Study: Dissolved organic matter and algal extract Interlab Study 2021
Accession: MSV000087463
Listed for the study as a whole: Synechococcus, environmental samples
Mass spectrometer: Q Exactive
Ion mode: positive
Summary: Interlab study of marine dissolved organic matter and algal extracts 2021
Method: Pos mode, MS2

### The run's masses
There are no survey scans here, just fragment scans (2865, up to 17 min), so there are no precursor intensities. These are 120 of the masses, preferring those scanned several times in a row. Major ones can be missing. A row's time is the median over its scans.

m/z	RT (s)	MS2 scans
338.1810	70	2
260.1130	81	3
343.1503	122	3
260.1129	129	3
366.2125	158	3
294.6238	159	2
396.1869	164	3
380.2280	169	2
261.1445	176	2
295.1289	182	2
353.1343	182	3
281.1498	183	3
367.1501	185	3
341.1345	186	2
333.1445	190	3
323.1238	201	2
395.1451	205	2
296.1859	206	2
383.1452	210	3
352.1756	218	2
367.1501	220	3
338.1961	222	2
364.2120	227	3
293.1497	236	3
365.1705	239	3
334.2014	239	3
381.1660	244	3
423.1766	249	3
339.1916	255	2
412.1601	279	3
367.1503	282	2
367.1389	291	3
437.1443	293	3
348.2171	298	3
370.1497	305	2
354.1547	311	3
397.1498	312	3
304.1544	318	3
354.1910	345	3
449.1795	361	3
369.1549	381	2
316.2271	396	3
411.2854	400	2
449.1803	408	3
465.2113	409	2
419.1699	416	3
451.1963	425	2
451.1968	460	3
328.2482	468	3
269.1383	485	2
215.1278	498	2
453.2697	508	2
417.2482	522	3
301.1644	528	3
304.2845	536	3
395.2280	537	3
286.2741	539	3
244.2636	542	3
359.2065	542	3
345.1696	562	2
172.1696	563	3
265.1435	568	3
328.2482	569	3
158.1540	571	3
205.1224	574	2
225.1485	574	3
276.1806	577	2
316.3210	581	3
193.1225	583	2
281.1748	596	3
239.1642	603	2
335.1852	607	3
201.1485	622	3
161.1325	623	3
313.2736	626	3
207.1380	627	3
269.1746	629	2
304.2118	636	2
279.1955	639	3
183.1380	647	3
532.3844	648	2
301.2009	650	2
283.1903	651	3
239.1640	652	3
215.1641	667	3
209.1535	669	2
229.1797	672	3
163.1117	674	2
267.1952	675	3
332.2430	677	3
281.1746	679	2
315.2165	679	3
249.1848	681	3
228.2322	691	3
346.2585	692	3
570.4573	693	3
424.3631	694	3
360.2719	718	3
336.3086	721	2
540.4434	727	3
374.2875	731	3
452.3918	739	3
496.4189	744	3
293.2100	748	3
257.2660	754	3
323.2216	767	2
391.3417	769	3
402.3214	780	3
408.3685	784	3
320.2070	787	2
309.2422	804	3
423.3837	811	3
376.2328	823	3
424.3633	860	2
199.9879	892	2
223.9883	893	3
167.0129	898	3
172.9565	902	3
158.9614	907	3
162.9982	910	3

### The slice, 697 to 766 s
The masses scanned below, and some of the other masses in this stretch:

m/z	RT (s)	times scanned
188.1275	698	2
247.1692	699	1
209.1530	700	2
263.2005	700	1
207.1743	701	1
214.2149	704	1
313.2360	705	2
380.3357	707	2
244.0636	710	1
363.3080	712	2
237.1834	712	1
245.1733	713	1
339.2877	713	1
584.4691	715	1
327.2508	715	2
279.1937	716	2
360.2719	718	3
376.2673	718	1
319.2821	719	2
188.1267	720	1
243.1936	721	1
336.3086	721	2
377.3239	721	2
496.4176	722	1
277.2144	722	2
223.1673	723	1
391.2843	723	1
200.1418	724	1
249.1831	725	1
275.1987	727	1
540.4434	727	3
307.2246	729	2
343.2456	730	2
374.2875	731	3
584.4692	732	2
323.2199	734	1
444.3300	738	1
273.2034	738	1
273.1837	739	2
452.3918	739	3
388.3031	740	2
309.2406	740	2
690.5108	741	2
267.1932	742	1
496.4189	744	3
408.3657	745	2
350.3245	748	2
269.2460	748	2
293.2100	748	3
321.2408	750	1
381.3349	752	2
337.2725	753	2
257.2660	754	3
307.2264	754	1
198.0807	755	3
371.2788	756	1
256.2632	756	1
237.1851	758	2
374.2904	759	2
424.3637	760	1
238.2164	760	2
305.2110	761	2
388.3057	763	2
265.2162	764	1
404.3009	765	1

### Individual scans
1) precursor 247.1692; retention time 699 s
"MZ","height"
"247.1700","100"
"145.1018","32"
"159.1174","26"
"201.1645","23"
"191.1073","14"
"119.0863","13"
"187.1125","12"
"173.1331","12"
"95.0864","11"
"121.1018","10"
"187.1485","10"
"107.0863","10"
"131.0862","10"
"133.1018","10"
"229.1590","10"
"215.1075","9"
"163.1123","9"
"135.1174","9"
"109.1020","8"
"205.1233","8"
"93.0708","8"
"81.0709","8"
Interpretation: Fragments: 201.1645 C15H21+, 191.1073 C12H15O2+, 159.1174 C12H15+, 119.0863 C9H11+. The ion is C16H23O2+.

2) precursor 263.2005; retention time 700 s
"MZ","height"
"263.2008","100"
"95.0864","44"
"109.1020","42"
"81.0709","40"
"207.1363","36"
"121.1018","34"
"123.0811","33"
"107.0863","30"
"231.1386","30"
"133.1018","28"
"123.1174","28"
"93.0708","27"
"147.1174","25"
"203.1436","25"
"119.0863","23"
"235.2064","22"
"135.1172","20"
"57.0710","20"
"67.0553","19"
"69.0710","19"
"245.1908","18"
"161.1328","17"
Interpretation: Fragment formulas: 109.1020 C8H13+, 95.0864 C7H11+, 81.0709 C6H9+. The ion is C17H27O2+.

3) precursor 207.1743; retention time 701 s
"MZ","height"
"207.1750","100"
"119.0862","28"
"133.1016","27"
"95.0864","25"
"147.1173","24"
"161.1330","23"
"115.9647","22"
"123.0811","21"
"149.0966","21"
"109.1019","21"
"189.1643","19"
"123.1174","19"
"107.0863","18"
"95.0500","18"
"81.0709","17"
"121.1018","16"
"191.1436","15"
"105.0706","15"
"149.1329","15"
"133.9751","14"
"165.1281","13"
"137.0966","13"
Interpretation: Fragments: 161.1330 C12H17+, 147.1173 C11H15+, 119.0862 C9H11+, 95.0864 C7H11+. The ion is C14H23O+.

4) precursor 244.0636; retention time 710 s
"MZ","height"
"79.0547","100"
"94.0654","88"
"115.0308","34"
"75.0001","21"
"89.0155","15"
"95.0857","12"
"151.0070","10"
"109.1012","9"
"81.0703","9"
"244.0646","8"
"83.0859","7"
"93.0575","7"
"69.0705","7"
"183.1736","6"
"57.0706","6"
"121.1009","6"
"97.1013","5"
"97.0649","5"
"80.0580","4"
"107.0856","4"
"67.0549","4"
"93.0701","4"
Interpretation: By mass alone: 95.0857 C7H11+, 94.0654 C6H8N+, 83.0859 C6H11+, 81.0703 C6H9+, 79.0547 C6H7+.

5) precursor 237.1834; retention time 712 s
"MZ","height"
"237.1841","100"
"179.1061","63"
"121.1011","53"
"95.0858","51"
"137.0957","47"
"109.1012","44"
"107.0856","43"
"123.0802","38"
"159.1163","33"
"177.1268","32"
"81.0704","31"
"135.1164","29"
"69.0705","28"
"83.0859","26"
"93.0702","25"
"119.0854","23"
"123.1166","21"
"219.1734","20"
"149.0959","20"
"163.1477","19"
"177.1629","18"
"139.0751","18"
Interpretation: Mass differences fit H2O to 219.1734, C2H4O2 to 177.1629. By mass alone: 95.0858 C7H11+, 93.0702 C7H9+, 83.0859 C6H11+, 69.0705 C5H9+.

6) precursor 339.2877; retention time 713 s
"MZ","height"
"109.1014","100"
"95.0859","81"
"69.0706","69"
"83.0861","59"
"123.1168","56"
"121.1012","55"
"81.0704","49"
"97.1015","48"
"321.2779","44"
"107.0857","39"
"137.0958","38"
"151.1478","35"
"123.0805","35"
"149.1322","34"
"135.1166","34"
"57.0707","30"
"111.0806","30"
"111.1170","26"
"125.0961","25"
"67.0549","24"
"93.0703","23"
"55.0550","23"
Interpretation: Fragment formulas: 109.1014 C8H13+, 95.0859 C7H11+. The ion is C21H39O3+.

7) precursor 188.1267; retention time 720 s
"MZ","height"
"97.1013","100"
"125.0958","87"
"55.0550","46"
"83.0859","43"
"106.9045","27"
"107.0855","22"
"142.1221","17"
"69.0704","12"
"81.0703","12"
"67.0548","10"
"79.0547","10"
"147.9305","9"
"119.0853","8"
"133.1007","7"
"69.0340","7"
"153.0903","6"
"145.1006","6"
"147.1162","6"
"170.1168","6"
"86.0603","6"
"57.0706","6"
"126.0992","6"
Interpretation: Mass differences fit CH2O2 to 142.1221. By mass alone: 97.1013 C7H13+, 83.0859 C6H11+, 81.0703 C6H9+, 69.0704 C5H9+, 69.0340 C4H5O+.

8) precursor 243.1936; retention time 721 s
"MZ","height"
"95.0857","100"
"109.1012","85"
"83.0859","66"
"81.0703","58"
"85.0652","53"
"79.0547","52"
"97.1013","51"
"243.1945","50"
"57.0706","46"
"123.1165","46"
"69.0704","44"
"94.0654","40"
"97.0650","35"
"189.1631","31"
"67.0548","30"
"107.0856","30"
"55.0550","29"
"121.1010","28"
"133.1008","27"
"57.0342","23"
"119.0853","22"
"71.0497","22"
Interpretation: Mass differences fit 3 H2O to 189.1631. By mass alone: 97.1013 C7H13+.

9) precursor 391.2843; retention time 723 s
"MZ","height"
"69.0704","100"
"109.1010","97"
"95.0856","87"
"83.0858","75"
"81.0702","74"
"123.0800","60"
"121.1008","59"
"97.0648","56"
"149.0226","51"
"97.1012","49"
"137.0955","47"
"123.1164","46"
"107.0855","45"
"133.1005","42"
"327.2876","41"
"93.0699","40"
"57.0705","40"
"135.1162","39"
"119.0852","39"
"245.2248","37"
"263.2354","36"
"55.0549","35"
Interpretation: Assigned product ions: 109.1010 C8H13+, 69.0704 C5H9+. The ion is C24H39O4+.

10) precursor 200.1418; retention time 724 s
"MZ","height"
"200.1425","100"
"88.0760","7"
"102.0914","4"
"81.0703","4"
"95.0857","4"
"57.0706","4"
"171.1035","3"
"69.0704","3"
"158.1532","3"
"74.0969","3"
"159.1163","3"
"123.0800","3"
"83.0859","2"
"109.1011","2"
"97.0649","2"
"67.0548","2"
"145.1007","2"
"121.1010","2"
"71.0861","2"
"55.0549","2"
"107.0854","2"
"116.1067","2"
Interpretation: By mass alone: 95.0857 C7H11+, 81.0703 C6H9+, 74.0969 C4H12N+, 69.0704 C5H9+, 57.0706 C4H9+.

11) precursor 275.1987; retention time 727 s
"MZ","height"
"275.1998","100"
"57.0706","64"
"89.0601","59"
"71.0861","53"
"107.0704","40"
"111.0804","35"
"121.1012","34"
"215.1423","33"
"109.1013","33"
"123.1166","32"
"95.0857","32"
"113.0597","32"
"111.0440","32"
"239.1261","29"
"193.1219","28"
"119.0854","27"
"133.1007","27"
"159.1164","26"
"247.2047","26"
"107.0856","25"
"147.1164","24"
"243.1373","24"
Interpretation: Assigned ions: 71.0861 C5H11+, 57.0706 C4H9+. Likely formula C16H28O2 ([M+Na]+, ion C16H28NaO2+).

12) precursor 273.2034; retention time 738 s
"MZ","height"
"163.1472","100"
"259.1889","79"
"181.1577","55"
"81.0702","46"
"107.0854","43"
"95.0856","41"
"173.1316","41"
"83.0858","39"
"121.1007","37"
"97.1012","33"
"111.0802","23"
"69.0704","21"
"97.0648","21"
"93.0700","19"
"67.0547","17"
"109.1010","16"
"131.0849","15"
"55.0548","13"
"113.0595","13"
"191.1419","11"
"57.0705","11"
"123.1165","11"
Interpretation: By mass alone: 69.0704 C5H9+, 67.0547 C5H7+, 57.0705 C4H9+, 55.0548 C4H7+.

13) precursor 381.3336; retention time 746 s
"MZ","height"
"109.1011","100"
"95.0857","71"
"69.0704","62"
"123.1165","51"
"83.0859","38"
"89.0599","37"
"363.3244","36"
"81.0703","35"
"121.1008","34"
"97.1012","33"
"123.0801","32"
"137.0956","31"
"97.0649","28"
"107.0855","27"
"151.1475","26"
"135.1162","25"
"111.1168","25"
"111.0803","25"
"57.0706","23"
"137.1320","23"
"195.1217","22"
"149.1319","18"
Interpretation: Mass differences fit H2O to 363.3244. By mass alone: 95.0857 C7H11+, 89.0599 C4H9O2+, 83.0859 C6H11+, 81.0703 C6H9+, 69.0704 C5H9+.

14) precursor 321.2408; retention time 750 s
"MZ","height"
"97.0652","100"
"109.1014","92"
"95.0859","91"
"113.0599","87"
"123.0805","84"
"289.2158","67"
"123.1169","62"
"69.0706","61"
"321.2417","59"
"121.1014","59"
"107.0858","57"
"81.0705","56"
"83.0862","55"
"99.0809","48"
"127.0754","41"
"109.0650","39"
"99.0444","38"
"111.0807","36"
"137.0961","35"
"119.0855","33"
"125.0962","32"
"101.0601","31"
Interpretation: Mass differences fit CH4O to 289.2158. By mass alone: 107.0858 C8H11+, 97.0652 C6H9O+, 95.0859 C7H11+, 81.0705 C6H9+, 69.0706 C5H9+.

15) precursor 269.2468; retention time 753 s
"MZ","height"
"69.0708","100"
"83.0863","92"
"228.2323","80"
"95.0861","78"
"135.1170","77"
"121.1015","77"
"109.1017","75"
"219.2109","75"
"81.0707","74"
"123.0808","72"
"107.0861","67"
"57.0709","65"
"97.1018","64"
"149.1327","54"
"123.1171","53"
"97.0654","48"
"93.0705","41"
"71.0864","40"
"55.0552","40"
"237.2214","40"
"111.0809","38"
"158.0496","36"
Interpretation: Mass differences fit CH4O to 237.2214. By mass alone: 109.1017 C8H13+, 95.0861 C7H11+, 83.0863 C6H11+, 81.0707 C6H9+, 69.0708 C5H9+.

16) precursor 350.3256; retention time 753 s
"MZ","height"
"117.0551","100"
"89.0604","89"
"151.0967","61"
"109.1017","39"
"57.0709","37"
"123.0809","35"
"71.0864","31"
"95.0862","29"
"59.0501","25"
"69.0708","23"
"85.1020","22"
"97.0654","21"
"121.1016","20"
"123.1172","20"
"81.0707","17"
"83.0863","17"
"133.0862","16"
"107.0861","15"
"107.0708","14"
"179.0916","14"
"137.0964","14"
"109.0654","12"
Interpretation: Best ion formula, uncertain: C19H44NO4+. This scan alone may not settle the call.
Structure candidates for C19H40O4 [M+NH4]+, most likely first:
2-[2-(2-tridecoxyethoxy)ethoxy]ethanol, CCCCCCCCCCCCCOCCOCCOCCO, p=0.24
not listed, p=0.76

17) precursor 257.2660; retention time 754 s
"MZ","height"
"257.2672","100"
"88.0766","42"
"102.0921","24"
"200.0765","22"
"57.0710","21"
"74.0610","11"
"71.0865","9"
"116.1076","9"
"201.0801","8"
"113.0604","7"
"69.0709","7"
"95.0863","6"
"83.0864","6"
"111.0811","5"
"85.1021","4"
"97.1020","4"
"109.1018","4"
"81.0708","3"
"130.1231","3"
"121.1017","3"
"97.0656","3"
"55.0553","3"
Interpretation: No confident match or formula.

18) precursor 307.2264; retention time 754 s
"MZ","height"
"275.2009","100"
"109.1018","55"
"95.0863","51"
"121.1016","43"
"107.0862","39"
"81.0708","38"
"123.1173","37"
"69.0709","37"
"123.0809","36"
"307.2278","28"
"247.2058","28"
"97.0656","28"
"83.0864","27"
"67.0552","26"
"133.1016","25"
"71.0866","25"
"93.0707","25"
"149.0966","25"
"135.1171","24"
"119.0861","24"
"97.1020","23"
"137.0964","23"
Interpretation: Fragment formulas: 109.1018 C8H13+, 107.0862 C8H11+, 95.0863 C7H11+. The ion is C19H31O3+.

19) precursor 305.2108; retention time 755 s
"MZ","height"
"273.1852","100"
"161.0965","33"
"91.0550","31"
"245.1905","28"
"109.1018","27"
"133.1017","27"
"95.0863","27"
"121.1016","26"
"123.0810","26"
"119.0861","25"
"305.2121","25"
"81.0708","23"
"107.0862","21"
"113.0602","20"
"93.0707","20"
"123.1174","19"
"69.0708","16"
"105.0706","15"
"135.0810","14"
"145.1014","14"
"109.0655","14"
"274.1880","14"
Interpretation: Peaks explained: 161.0965 C11H13O+, 109.1018 C8H13+, 95.0863 C7H11+, 91.0550 C7H7+. The ion is C19H29O3+.
Structure candidates for C19H28O3 [M+H]+, most likely first:
CCC=CC=C1C(=O)C=CC1CCCCCCCC(=O)OC, p=0.24
not listed, p=0.76

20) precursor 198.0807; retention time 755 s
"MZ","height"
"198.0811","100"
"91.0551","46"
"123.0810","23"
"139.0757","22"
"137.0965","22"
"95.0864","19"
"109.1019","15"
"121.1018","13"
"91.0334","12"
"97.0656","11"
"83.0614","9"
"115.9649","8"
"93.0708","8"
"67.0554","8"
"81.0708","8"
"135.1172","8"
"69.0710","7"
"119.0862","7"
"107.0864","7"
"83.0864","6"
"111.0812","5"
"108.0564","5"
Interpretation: Likely formula C7H11N5S ([M+H]+, ion C7H12N5S+). This scan alone may not settle the call.
Structure candidates for C7H11N5S [M+H]+, most likely first:
2-N-cyclopropyl-6-methylsulfanyl-1,3,5-triazine-2,4-diamine, CSc1nc(N)nc(NC2CC2)n1, p=0.10
6-methylsulfanyl-2-N-prop-2-enyl-1,3,5-triazine-2,4-diamine, C=CCNc1nc(N)nc(SC)n1, p=0.08
not listed, p=0.82

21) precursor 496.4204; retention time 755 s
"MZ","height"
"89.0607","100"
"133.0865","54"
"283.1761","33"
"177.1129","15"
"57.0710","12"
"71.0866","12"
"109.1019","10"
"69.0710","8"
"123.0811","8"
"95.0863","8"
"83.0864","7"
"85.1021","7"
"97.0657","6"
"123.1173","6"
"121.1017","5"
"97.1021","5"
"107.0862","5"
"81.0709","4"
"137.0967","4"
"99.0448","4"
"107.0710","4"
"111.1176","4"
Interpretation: Peaks explained: 283.1761 C12H27O7+, 109.1019 C8H13+, 71.0866 C5H11+, 57.0710 C4H9+. Tentatively 3,6,9,12,15,18-Hexaoxadotriacontan-1-ol, CCCCCCCCCCCCCCOCCOCCOCCOCCOCCOCCO or a related isomer (C26H54O7, [M+NH4]+).
Structure candidates for C26H54O7 [M+NH4]+, most likely first:
3,6,9,12,15,18-Hexaoxadotriacontan-1-ol, CCCCCCCCCCCCCCOCCOCCOCCOCCOCCOCCO, p=0.33
not listed, p=0.67

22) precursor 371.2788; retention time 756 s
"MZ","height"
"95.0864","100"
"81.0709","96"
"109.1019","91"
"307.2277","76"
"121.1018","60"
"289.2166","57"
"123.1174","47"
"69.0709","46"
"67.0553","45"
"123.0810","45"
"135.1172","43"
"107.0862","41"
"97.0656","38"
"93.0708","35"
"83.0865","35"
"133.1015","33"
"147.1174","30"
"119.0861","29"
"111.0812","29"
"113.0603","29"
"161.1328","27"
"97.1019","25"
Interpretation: Assigned ions: 95.0864 C7H11+, 81.0709 C6H9+. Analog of MG 18:3; mass difference +18.0106, +H2O. That gives C21H39O5+. The link is tentative.

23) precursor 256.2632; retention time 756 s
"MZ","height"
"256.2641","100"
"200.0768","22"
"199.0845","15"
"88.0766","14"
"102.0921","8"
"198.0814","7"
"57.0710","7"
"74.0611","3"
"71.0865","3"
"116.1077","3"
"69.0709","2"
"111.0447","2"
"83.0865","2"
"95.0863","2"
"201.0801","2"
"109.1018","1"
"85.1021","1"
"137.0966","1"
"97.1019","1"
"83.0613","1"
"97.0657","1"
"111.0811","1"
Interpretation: Best ion formula, uncertain: C16H34NO+. The call may need more than this one scan.

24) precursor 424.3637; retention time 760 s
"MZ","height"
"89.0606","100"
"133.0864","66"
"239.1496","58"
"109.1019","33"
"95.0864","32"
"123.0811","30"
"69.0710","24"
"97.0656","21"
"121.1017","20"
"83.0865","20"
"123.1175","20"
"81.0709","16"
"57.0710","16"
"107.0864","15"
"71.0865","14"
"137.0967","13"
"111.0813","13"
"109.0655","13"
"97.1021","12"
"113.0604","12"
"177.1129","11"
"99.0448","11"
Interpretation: Fragment formulas: 239.1496 C10H23O6+, 109.1019 C8H13+, 95.0864 C7H11+. Likely Laureth-5, CCCCCCCCCCCCOCCOCCOCCOCCOCCO or a close isomer (C22H46O6, [M+NH4]+). Class: Organooxygen compounds.
Structure candidates for C22H46O6 [M+NH4]+, most likely first:
Laureth-5, CCCCCCCCCCCCOCCOCCOCCOCCOCCO, p=0.18
CCCCCCCCCCC(C)OCCOCCOCCOCCOCCO, p=0.08
CCCCCCCCCC(CC)OCCOCCOCCOCCOCCO, p=0.05
not listed, p=0.69

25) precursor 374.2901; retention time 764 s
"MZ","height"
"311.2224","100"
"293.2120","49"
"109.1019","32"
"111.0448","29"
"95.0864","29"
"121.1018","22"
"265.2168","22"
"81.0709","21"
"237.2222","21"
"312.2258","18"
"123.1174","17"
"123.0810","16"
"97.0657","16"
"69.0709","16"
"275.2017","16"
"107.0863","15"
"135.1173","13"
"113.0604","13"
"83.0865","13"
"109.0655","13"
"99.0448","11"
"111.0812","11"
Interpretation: Fragment formulas: 111.0448 C6H7O2+, 109.1019 C8H13+, 95.0864 C7H11+, 81.0709 C6H9+. Likely formula C20H36O5 ([M+NH4]+, ion C20H40NO5+).

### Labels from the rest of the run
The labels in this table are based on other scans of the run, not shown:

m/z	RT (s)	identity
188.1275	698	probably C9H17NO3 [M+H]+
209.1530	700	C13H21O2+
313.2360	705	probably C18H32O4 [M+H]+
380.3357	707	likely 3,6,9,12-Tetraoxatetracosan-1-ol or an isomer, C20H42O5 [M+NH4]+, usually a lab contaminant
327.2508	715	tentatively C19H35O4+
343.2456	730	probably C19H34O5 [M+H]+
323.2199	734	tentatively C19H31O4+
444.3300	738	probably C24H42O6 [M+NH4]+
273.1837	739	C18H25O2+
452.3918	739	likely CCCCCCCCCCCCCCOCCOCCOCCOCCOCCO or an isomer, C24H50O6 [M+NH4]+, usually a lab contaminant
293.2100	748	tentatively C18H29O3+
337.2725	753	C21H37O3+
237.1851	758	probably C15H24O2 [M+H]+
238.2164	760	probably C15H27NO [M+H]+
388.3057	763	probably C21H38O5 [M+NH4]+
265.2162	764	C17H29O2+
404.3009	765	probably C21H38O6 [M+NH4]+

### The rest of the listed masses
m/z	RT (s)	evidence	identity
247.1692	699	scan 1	C16H23O2+
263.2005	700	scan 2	C17H27O2+
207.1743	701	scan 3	C14H23O+
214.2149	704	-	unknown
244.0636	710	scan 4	unknown
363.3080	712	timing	probably [M+H]+ of the molecule that gives 380.3357 (likely 3,6,9,12-Tetraoxatetracosan-1-ol or an isomer), usually a lab contaminant
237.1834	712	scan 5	unknown
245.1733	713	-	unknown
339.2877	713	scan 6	C21H39O3+
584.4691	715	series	likely a PEG-type polymer or detergent, one of a series with steps of C2H4O
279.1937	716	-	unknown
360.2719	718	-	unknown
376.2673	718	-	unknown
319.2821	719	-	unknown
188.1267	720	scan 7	unknown
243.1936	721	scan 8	unknown
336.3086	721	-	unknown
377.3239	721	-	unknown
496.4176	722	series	likely a PEG-type polymer or detergent, one of a series with steps of C2H4O
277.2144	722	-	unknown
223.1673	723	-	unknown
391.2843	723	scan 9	C24H39O4+
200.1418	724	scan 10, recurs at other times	unknown (perhaps background, or a peak's tail)
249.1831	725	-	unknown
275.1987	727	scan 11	probably C16H28O2 [M+Na]+
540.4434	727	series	likely a PEG-type polymer or detergent, one of a series with steps of C2H4O
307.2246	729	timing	probably [M+H-2H2O]+ of the molecule that gives 343.2456 (C19H34O5)
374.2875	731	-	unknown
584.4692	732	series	likely a PEG-type polymer or detergent, one of a series with steps of C2H4O
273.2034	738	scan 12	unknown
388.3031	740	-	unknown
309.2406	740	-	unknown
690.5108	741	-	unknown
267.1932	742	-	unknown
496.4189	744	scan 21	tentatively 3,6,9,12,15,18-Hexaoxadotriacontan-1-ol or an isomer, C26H54O7 [M+NH4]+, usually a lab contaminant
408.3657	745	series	likely a PEG-type polymer or detergent, one of a series with steps of C2H4O
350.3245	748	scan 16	tentatively C19H44NO4+
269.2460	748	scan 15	unknown
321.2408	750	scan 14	unknown
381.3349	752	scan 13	unknown
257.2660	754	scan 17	unknown
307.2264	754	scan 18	C19H31O3+
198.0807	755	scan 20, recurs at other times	probably C7H11N5S [M+H]+ (perhaps background, or a peak's tail)
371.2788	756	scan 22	C21H39O5+
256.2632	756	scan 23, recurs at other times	tentatively C16H34NO+ (perhaps background, or a peak's tail)
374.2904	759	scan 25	probably C20H36O5 [M+NH4]+
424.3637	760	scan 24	likely Laureth-5 or an isomer, C22H46O6 [M+NH4]+, usually a lab contaminant
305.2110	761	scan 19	C19H29O3+

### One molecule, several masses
- At 707 s, 2 masses probably come from one molecule, likely 3,6,9,12-Tetraoxatetracosan-1-ol or an isomer (C20H42O5), usually a lab contaminant: 380.3357 [M+NH4]+ and 363.3080 [M+H]+.
- At 730 s, 2 masses probably come from one molecule, C19H34O5: 343.2456 [M+H]+ and 307.2246 [M+H-2H2O]+.